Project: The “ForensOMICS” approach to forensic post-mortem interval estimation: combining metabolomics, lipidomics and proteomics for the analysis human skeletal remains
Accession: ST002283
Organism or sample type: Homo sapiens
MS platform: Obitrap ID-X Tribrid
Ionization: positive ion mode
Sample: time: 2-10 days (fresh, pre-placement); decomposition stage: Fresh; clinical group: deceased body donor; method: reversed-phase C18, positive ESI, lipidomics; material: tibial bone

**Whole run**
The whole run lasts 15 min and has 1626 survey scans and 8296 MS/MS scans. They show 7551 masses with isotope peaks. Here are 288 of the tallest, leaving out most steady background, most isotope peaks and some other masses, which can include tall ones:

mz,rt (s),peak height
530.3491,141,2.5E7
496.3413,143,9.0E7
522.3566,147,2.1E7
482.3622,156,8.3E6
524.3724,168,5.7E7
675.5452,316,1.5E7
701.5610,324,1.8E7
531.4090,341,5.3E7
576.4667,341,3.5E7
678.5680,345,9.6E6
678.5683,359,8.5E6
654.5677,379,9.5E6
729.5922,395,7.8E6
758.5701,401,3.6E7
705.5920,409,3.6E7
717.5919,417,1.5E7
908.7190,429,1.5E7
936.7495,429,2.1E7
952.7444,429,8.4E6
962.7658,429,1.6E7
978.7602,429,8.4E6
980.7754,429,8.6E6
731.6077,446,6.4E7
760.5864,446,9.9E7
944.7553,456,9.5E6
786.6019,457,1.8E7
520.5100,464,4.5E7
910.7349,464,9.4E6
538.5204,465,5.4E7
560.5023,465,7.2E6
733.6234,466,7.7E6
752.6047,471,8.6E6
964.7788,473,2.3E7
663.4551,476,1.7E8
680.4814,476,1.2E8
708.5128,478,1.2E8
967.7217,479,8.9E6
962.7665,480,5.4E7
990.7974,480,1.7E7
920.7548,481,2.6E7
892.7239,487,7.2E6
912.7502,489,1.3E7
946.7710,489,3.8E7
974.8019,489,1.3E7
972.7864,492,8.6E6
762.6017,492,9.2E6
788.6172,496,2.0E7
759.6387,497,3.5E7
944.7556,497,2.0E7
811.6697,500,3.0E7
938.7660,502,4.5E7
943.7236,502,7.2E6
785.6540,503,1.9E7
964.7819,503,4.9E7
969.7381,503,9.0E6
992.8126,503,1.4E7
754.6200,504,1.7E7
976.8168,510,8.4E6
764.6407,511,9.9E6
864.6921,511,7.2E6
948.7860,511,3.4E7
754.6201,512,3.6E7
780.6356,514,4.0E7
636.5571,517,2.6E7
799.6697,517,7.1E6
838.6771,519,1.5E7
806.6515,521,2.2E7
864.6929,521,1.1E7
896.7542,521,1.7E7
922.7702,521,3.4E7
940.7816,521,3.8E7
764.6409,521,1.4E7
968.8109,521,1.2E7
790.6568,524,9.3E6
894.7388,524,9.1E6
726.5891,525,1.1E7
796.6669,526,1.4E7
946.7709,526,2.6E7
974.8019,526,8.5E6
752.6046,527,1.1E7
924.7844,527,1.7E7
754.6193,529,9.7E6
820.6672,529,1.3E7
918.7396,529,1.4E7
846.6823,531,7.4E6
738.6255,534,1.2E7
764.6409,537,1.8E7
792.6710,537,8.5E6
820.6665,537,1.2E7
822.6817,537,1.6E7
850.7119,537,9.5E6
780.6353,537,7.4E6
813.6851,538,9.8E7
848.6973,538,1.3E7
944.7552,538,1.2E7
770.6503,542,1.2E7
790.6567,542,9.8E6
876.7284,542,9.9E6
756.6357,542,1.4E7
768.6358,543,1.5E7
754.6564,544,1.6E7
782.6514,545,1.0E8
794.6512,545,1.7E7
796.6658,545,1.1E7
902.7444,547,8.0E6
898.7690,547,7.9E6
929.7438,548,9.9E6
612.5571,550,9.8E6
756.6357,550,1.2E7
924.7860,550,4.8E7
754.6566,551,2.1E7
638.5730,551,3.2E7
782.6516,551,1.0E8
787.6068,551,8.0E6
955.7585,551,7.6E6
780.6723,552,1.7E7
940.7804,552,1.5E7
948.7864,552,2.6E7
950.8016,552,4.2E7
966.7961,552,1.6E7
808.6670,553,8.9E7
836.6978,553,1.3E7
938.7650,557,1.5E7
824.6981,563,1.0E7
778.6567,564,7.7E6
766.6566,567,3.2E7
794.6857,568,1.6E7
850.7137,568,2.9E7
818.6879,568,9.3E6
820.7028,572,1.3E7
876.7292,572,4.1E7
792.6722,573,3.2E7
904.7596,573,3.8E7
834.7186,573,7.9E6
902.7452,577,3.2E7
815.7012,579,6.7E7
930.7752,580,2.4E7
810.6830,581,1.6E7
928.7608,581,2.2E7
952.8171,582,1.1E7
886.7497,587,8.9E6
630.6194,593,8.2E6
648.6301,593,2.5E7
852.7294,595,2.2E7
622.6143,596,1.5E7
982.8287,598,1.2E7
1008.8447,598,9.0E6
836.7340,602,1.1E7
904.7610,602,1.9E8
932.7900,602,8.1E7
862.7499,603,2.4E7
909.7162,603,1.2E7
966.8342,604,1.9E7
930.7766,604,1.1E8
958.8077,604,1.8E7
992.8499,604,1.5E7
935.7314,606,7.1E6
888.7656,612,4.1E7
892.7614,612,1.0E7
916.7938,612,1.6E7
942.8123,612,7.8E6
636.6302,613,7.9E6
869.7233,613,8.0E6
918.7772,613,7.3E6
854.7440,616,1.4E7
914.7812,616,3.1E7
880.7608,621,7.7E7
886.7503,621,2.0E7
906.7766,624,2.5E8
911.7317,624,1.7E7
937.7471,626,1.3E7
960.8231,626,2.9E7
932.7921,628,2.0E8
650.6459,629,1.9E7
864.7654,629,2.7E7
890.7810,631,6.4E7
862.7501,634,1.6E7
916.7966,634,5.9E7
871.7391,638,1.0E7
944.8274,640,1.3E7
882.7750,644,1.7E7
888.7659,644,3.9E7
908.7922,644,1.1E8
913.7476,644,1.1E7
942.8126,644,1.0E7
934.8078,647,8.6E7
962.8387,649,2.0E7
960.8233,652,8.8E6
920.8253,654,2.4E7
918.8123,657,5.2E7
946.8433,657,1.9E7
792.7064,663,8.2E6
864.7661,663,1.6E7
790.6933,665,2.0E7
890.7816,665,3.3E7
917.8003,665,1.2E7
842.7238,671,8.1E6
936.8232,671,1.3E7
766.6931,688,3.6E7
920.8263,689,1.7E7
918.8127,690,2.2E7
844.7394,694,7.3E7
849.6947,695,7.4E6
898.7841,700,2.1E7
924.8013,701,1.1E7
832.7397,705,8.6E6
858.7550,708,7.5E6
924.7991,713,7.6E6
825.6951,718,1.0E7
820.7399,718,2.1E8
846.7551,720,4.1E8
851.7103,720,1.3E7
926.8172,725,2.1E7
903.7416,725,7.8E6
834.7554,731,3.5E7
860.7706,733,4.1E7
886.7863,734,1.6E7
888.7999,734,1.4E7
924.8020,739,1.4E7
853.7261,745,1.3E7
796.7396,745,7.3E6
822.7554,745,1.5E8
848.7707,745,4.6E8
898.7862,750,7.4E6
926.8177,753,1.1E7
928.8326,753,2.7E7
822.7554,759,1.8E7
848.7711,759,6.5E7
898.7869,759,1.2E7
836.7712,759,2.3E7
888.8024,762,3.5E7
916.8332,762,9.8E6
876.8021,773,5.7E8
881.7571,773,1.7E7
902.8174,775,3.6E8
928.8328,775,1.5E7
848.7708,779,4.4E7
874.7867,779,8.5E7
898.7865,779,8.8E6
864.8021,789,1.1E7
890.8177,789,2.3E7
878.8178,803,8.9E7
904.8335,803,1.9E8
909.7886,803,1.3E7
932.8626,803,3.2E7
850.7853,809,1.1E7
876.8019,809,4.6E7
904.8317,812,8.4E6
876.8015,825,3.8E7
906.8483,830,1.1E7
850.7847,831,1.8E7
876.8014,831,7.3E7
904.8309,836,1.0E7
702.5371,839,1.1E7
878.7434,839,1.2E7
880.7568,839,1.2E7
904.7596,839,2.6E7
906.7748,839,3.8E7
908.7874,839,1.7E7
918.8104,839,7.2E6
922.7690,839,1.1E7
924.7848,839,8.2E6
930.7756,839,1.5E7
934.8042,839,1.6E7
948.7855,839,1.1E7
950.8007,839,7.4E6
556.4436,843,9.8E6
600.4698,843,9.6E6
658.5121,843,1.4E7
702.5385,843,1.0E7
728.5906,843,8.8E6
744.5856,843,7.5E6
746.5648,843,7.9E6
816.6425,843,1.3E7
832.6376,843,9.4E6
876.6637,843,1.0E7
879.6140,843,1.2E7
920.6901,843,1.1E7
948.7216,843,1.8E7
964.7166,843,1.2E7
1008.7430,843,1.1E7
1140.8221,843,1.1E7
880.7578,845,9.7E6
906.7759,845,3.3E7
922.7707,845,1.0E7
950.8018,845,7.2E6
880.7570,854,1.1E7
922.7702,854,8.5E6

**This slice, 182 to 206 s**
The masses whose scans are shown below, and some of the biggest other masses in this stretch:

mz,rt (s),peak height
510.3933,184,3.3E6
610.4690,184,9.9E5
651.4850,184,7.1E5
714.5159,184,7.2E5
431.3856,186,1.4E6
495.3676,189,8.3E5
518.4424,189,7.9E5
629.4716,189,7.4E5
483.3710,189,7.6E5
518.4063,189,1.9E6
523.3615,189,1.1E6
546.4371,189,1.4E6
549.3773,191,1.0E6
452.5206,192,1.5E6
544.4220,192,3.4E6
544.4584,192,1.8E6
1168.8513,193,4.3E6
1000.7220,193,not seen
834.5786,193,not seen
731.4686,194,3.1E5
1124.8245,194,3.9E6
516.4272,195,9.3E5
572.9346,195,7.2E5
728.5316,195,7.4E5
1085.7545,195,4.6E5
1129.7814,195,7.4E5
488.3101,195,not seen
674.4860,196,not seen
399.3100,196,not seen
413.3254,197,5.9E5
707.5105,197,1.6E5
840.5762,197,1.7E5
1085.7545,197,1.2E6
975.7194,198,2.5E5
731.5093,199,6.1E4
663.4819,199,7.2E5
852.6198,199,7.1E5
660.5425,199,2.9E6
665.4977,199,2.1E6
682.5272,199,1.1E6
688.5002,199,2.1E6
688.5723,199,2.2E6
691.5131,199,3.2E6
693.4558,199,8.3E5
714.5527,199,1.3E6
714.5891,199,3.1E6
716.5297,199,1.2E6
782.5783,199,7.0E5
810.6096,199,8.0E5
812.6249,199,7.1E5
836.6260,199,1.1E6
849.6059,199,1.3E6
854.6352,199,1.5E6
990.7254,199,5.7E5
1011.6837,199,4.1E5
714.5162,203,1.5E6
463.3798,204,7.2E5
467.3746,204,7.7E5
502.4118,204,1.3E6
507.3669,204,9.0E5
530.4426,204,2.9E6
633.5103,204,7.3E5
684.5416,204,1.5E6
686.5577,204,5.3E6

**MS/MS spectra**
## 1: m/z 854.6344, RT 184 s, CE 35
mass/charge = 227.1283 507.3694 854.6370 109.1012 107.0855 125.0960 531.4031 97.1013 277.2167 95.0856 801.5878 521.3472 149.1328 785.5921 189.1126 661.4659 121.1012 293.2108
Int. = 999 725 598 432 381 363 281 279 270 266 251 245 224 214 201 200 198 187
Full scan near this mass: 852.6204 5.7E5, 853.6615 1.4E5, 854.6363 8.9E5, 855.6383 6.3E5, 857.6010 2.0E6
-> Fragments with one fitting formula: 149.1328 C11H17+, 125.0960 C8H13O+, 109.1012 C8H13+, 107.0855 C8H11+, 97.1013 C7H13+, 95.0856 C7H11+.

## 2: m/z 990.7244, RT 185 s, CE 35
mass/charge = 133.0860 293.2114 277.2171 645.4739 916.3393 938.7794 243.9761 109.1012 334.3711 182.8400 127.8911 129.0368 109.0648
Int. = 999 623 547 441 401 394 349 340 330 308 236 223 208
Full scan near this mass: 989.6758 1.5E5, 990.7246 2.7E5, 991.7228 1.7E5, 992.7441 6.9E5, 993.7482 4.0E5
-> Fragments with one fitting formula: 109.1012 C8H13+, 109.0648 C7H9O+.

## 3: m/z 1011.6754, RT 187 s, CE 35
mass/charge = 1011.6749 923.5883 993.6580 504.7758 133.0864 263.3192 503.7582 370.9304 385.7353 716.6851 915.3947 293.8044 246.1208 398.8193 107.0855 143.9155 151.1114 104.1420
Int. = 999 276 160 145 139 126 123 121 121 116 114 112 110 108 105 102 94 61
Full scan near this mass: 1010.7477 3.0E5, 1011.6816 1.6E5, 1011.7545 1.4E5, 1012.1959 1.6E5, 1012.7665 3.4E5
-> Fragments with one fitting formula: 107.0855 C8H11+. The spectrum may be mixed.

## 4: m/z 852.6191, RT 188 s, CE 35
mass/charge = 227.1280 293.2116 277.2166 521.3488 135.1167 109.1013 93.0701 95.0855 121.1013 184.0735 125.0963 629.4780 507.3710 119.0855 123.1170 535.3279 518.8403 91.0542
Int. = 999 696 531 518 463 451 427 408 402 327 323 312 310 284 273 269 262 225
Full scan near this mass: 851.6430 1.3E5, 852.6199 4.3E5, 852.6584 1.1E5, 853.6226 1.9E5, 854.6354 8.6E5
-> Fragments with one fitting formula: 125.0963 C8H13O+, 123.1170 C9H15+, 119.0855 C9H11+, 109.1013 C8H13+, 95.0855 C7H11+, 93.0701 C7H9+, 91.0542 C7H7+. Possible markers: 91.0542 (benzyl or tropylium).

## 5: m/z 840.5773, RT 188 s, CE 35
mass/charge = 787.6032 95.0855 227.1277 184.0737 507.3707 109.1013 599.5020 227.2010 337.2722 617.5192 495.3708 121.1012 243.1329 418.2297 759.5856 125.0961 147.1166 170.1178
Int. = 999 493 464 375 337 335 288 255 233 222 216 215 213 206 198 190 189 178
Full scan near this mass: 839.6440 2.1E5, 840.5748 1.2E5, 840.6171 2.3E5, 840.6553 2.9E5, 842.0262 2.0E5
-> Fragments with one fitting formula: 170.1178 C9H16NO2+, 147.1166 C11H15+, 125.0961 C8H13O+, 109.1013 C8H13+, 95.0855 C7H11+. The spectrum may be mixed.

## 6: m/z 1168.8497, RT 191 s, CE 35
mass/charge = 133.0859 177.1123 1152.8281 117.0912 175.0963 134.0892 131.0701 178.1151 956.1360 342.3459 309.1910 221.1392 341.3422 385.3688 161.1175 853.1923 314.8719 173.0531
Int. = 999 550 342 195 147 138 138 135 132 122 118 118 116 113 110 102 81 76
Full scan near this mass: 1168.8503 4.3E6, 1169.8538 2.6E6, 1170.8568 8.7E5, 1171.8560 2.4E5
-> Tentatively CCCCCCCCCCCCCCCCCCOCCOCCOCCOCCOCCOCCOCCOCCOCCOCCOCCOCCOCCOCCOCCOCCOCCOCCOCCOCCO or a related isomer (C58H118O21, [M+NH4]+). Estimated probability 0.51.
Possible structures for C58H118O21 [M+NH4]+ (probability): CCCCCCCCCCCCCCCCCCOCCOCCOCCOCCOCCOCCOCCOCCOCCOCCOCCOCCOCCOCCOCCOCCOCCOCCOCCOCCO: 33%; something else: 67%
Peaks: 385.3688 C24H49O3+; 341.3422 C22H45O2+; 309.1910 C14H29O7+; 221.1392 C10H21O5+; 177.1123 C8H17O4+; 175.0963 C8H15O4+; 161.1175 C8H17O3+; 131.0701 C6H11O3+; 117.0912 C6H13O2+

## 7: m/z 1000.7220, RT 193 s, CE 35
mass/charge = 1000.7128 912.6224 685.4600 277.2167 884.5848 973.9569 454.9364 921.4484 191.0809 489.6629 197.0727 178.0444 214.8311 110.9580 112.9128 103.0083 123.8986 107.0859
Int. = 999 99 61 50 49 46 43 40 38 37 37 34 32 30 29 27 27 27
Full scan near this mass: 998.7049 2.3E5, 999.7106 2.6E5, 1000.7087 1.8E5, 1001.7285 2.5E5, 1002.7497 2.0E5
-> Fragments with one fitting formula: 107.0859 C8H11+.

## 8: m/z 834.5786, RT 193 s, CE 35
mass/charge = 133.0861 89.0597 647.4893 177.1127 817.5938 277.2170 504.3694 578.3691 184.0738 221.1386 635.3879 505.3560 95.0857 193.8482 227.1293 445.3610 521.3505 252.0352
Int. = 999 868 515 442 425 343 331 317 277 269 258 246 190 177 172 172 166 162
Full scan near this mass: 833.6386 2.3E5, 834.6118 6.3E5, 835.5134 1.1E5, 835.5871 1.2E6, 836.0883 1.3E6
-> Fragments with one fitting formula: 95.0857 C7H11+, 89.0597 C4H9O2+. Possible markers: 89.0597 (polyethylene glycol unit).

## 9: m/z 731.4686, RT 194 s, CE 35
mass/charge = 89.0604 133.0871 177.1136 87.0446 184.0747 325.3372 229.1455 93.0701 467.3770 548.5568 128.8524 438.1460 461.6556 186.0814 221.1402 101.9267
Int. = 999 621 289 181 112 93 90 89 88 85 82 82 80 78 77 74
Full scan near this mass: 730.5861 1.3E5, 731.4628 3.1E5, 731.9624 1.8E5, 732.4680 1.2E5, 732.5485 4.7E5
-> Fragments with one fitting formula: 93.0701 C7H9+, 89.0604 C4H9O2+, 87.0446 C4H7O2+. Possible markers: 89.0604 (polyethylene glycol unit). The spectrum may be mixed.

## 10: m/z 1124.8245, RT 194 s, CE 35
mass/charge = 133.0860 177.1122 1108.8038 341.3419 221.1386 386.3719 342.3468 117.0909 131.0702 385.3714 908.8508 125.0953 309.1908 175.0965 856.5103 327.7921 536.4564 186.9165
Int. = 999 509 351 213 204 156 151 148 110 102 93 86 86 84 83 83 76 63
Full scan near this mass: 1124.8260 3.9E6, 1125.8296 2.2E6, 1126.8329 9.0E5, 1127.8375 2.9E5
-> Tentatively CCCCCCCCCCCCCCCCCCOCCOCCOCCOCCOCCOCCOCCOCCOCCOCCOCCOCCOCCOCCOCCOCCOCCOCCOCCO or a related isomer (C56H114O20, [M+NH4]+). Estimated probability 0.52.
Possible structures for C56H114O20 [M+NH4]+ (probability): CCCCCCCCCCCCCCCCCCOCCOCCOCCOCCOCCOCCOCCOCCOCCOCCOCCOCCOCCOCCOCCOCCOCCOCCOCCO: 46%; something else: 54%
Peaks: 856.5103 C37H78NO20+; 385.3714 C27H47N+•; 341.3419 C22H45O2+; 309.1908 C14H29O7+; 221.1386 C10H21O5+; 177.1122 C8H17O4+; 175.0965 C8H15O4+; 131.0702 C6H11O3+; 125.0953 C8H13O+; 117.0909 C6H13O2+

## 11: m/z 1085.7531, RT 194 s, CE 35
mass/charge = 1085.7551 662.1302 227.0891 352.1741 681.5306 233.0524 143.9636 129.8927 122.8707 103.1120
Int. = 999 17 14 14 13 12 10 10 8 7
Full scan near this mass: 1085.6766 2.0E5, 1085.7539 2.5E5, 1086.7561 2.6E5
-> Best ion formula, uncertain: C54H110NaO19+. This ion alone may not settle the call.

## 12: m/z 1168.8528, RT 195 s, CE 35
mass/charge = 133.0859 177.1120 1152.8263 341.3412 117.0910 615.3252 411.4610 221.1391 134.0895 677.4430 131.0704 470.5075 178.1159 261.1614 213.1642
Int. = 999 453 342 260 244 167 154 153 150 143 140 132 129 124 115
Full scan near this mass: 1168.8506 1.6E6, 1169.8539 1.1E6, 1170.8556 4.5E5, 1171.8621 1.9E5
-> Tentatively CCCCCCCCCCCCCCCCCCOCCOCCOCCOCCOCCOCCOCCOCCOCCOCCOCCOCCOCCOCCOCCOCCOCCOCCOCCOCCO or a related isomer (C58H118O21, [M+NH4]+). Estimated probability 0.51.
Possible structures for C58H118O21 [M+NH4]+ (probability): CCCCCCCCCCCCCCCCCCOCCOCCOCCOCCOCCOCCOCCOCCOCCOCCOCCOCCOCCOCCOCCOCCOCCOCCOCCOCCO: 33%; something else: 67%
Peaks: 341.3412 C22H45O2+; 221.1391 C10H21O5+; 213.1642 C16H21+; 177.1120 C8H17O4+; 131.0704 C6H11O3+; 117.0910 C6H13O2+

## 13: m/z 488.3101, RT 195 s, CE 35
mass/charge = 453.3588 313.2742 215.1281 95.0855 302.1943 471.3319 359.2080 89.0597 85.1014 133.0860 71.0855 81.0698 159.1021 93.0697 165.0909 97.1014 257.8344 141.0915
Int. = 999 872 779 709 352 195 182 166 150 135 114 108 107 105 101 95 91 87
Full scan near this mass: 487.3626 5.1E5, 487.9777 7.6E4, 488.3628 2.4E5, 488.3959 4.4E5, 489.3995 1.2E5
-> Best ion formula, uncertain: C23H48NNaO6P+. This scan alone may not settle the call. Estimated probability 0.67.
Peaks: 313.2742 C19H37O3+ loss of C4H11NNaO3P; 165.0909 C10H13O2+; 159.1021 C8H15O3+; 141.0915 C8H13O2+; 97.1014 C7H13+; 95.0855 C7H11+; 93.0697 C7H9+; 85.1014 C6H13+; 81.0698 C6H9+; 71.0855 C5H11+

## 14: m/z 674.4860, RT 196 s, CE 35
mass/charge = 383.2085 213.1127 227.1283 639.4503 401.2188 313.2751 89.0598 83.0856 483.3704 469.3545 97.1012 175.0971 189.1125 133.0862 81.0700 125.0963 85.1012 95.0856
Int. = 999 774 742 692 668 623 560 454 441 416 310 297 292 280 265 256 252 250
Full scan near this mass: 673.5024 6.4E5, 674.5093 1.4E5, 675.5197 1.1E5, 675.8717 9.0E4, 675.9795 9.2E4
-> The ion is C36H68NO10+. Estimated probability 0.99. Likely class: Glycerolipids.
Peaks: 469.3545 C27H49O6+; 401.2188 C20H33O8+; 313.2751 C19H37O3+; 227.1283 C12H19O4+; 213.1127 C11H17O4+; 189.1125 C9H17O4+; 175.0971 C8H15O4+; 125.0963 C8H13O+; 97.1012 C7H13+; 95.0856 C7H11+; 85.1012 C6H13+; 83.0856 C6H11+; 81.0700 C6H9+

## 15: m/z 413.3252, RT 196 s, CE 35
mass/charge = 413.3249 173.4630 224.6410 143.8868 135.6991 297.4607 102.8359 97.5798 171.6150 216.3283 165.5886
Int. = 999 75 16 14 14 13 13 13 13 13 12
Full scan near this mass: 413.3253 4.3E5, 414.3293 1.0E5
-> The ion is C22H46NaO5+. This ion alone may not settle the call.

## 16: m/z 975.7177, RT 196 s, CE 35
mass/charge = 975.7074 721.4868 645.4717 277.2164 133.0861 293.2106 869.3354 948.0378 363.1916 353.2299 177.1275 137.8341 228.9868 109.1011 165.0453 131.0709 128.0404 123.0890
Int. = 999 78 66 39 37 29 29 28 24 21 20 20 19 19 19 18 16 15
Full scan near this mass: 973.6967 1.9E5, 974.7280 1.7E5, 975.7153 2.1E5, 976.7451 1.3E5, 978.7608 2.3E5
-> Fragments with one fitting formula: 131.0709 C6H11O3+, 109.1011 C8H13+.

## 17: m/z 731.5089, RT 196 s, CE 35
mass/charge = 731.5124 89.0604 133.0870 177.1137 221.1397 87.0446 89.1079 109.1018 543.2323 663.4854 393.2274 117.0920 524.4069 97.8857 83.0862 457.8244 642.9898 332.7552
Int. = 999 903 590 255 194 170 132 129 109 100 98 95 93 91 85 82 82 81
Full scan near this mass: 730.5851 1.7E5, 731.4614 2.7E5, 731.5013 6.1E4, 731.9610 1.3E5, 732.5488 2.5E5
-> Fragments with one fitting formula: 109.1018 C8H13+, 89.1079 C4H13N2+, 89.0604 C4H9O2+, 87.0446 C4H7O2+, 83.0862 C6H11+. Possible markers: 89.0604 (polyethylene glycol unit).

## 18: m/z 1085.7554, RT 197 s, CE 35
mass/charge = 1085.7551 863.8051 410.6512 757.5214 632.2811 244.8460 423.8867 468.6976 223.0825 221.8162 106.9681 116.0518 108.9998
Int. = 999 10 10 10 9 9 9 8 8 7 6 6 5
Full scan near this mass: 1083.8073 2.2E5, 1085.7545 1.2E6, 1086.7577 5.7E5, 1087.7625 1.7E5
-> Best ion formula, uncertain: C54H110NaO19+. This ion alone may not settle the call.

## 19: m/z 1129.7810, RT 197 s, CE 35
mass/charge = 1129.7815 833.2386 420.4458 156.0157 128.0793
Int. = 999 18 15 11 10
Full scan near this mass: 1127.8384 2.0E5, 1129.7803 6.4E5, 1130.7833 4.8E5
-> Best ion formula, uncertain: C56H114NaO20+. This ion alone may not settle the call.

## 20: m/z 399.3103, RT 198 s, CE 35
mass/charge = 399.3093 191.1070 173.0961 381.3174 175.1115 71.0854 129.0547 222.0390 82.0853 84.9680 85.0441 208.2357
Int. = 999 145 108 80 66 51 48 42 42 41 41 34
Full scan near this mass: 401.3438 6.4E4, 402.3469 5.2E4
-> Fragments with one fitting formula: 129.0547 C6H9O3+, 71.0854 C5H11+.

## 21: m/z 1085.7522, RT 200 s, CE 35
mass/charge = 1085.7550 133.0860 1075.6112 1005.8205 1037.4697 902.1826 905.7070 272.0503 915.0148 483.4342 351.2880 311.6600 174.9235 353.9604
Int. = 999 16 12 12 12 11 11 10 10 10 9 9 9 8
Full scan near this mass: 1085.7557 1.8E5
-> Best ion formula, uncertain: C54H110NaO19+. This ion alone may not settle the call.

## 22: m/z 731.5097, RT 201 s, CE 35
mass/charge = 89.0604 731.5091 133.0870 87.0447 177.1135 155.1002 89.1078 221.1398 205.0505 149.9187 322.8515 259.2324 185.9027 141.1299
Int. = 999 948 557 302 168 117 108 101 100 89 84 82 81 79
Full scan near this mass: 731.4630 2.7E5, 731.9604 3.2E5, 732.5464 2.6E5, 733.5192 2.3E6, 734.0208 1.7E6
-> Fragments with one fitting formula: 89.1078 C4H13N2+, 89.0604 C4H9O2+, 87.0447 C4H7O2+. Possible markers: 89.0604 (polyethylene glycol unit).

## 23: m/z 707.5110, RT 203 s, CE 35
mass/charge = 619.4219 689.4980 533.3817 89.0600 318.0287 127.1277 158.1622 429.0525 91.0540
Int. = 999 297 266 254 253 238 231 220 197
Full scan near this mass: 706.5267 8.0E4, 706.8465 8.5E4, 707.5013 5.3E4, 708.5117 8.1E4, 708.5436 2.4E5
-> Neutral losses: H2O to 689.4980. Fragments with one fitting formula: 91.0540 C7H7+, 89.0600 C4H9O2+. Possible markers: 91.0540 (benzyl or tropylium), 89.0600 (polyethylene glycol unit).

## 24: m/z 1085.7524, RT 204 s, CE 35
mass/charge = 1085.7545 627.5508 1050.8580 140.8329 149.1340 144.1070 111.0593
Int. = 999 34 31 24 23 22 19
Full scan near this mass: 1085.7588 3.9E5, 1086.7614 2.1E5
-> Best ion formula, uncertain: C54H110NaO19+. This ion alone may not settle the call.

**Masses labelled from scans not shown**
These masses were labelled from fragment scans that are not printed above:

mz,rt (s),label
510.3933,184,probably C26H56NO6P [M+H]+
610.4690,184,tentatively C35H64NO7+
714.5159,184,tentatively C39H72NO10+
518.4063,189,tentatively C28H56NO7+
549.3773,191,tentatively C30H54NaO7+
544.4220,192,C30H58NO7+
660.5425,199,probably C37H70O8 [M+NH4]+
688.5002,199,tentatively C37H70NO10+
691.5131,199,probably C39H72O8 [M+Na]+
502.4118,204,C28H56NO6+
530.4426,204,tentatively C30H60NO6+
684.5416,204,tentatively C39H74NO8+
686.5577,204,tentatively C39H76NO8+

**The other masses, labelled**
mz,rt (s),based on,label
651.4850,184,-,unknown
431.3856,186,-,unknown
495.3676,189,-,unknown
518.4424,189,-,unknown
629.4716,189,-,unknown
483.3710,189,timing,probably [M+H-H2O]+ of the molecule that gives 518.4063 (tentatively C28H52O7)
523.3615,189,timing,probably [M+Na]+ of the molecule that gives 518.4063 (tentatively C28H52O7)
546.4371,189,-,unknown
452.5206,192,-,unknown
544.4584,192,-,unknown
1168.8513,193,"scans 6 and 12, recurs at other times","tentatively CCCCCCCCCCCCCCCCCCOCCOCCOCCOCCOCCOCCOCCOCCOCCOCCOCCOCCOCCOCCOCCOCCOCCOCCOCCOCCO or an isomer, C58H118O21 [M+NH4]+, usually a lab contaminant (perhaps background, or a peak's tail)"
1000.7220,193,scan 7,unknown
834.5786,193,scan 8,unknown
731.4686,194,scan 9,unknown
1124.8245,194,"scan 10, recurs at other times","tentatively CCCCCCCCCCCCCCCCCCOCCOCCOCCOCCOCCOCCOCCOCCOCCOCCOCCOCCOCCOCCOCCOCCOCCOCCOCCO or an isomer, C56H114O20 [M+NH4]+, usually a lab contaminant (perhaps background, or a peak's tail)"
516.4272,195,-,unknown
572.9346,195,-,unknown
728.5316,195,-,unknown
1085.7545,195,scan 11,tentatively C54H110NaO19+
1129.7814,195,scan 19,tentatively C56H114NaO20+
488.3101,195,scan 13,"tentatively C23H48NNaO6P+ (not in the survey scan, so doubtful)"
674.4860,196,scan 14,"C36H68NO10+ (not in the survey scan, so doubtful)"
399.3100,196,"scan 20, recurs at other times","unknown (perhaps background, or a peak's tail)"
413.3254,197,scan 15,probably C22H46NaO5+
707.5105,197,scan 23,unknown
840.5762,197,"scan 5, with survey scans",probably an isotope peak of 839.5690
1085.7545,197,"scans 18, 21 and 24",tentatively C54H110NaO19+
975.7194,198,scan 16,unknown
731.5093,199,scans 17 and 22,unknown
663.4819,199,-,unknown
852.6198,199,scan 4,unknown
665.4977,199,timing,probably [M+Na]+ of the molecule that gives 660.5425 (C37H70O8)
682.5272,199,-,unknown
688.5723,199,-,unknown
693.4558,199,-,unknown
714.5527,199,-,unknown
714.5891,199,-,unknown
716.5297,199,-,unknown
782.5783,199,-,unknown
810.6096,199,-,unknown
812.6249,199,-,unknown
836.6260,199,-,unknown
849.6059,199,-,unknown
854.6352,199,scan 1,unknown
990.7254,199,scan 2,unknown
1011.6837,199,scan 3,unknown
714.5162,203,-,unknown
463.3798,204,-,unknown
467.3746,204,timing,probably [M+H-H2O]+ of the molecule that gives 502.4118 (C28H52O6)
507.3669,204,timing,probably [M+Na]+ of the molecule that gives 502.4118 (C28H52O6)
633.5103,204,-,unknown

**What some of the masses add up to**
- At 189 s, 3 masses probably come from one molecule, C28H52O7: 518.4063 [M+NH4]+, 523.3615 [M+Na]+ and 483.3710 [M+H-H2O]+.
- At 199 s, 2 masses probably come from one molecule, C37H70O8: 660.5425 [M+NH4]+ and 665.4977 [M+Na]+.
- At 204 s, 3 masses probably come from one molecule, C28H52O6: 502.4118 [M+NH4]+, 507.3669 [M+Na]+ and 467.3746 [M+H-H2O]+.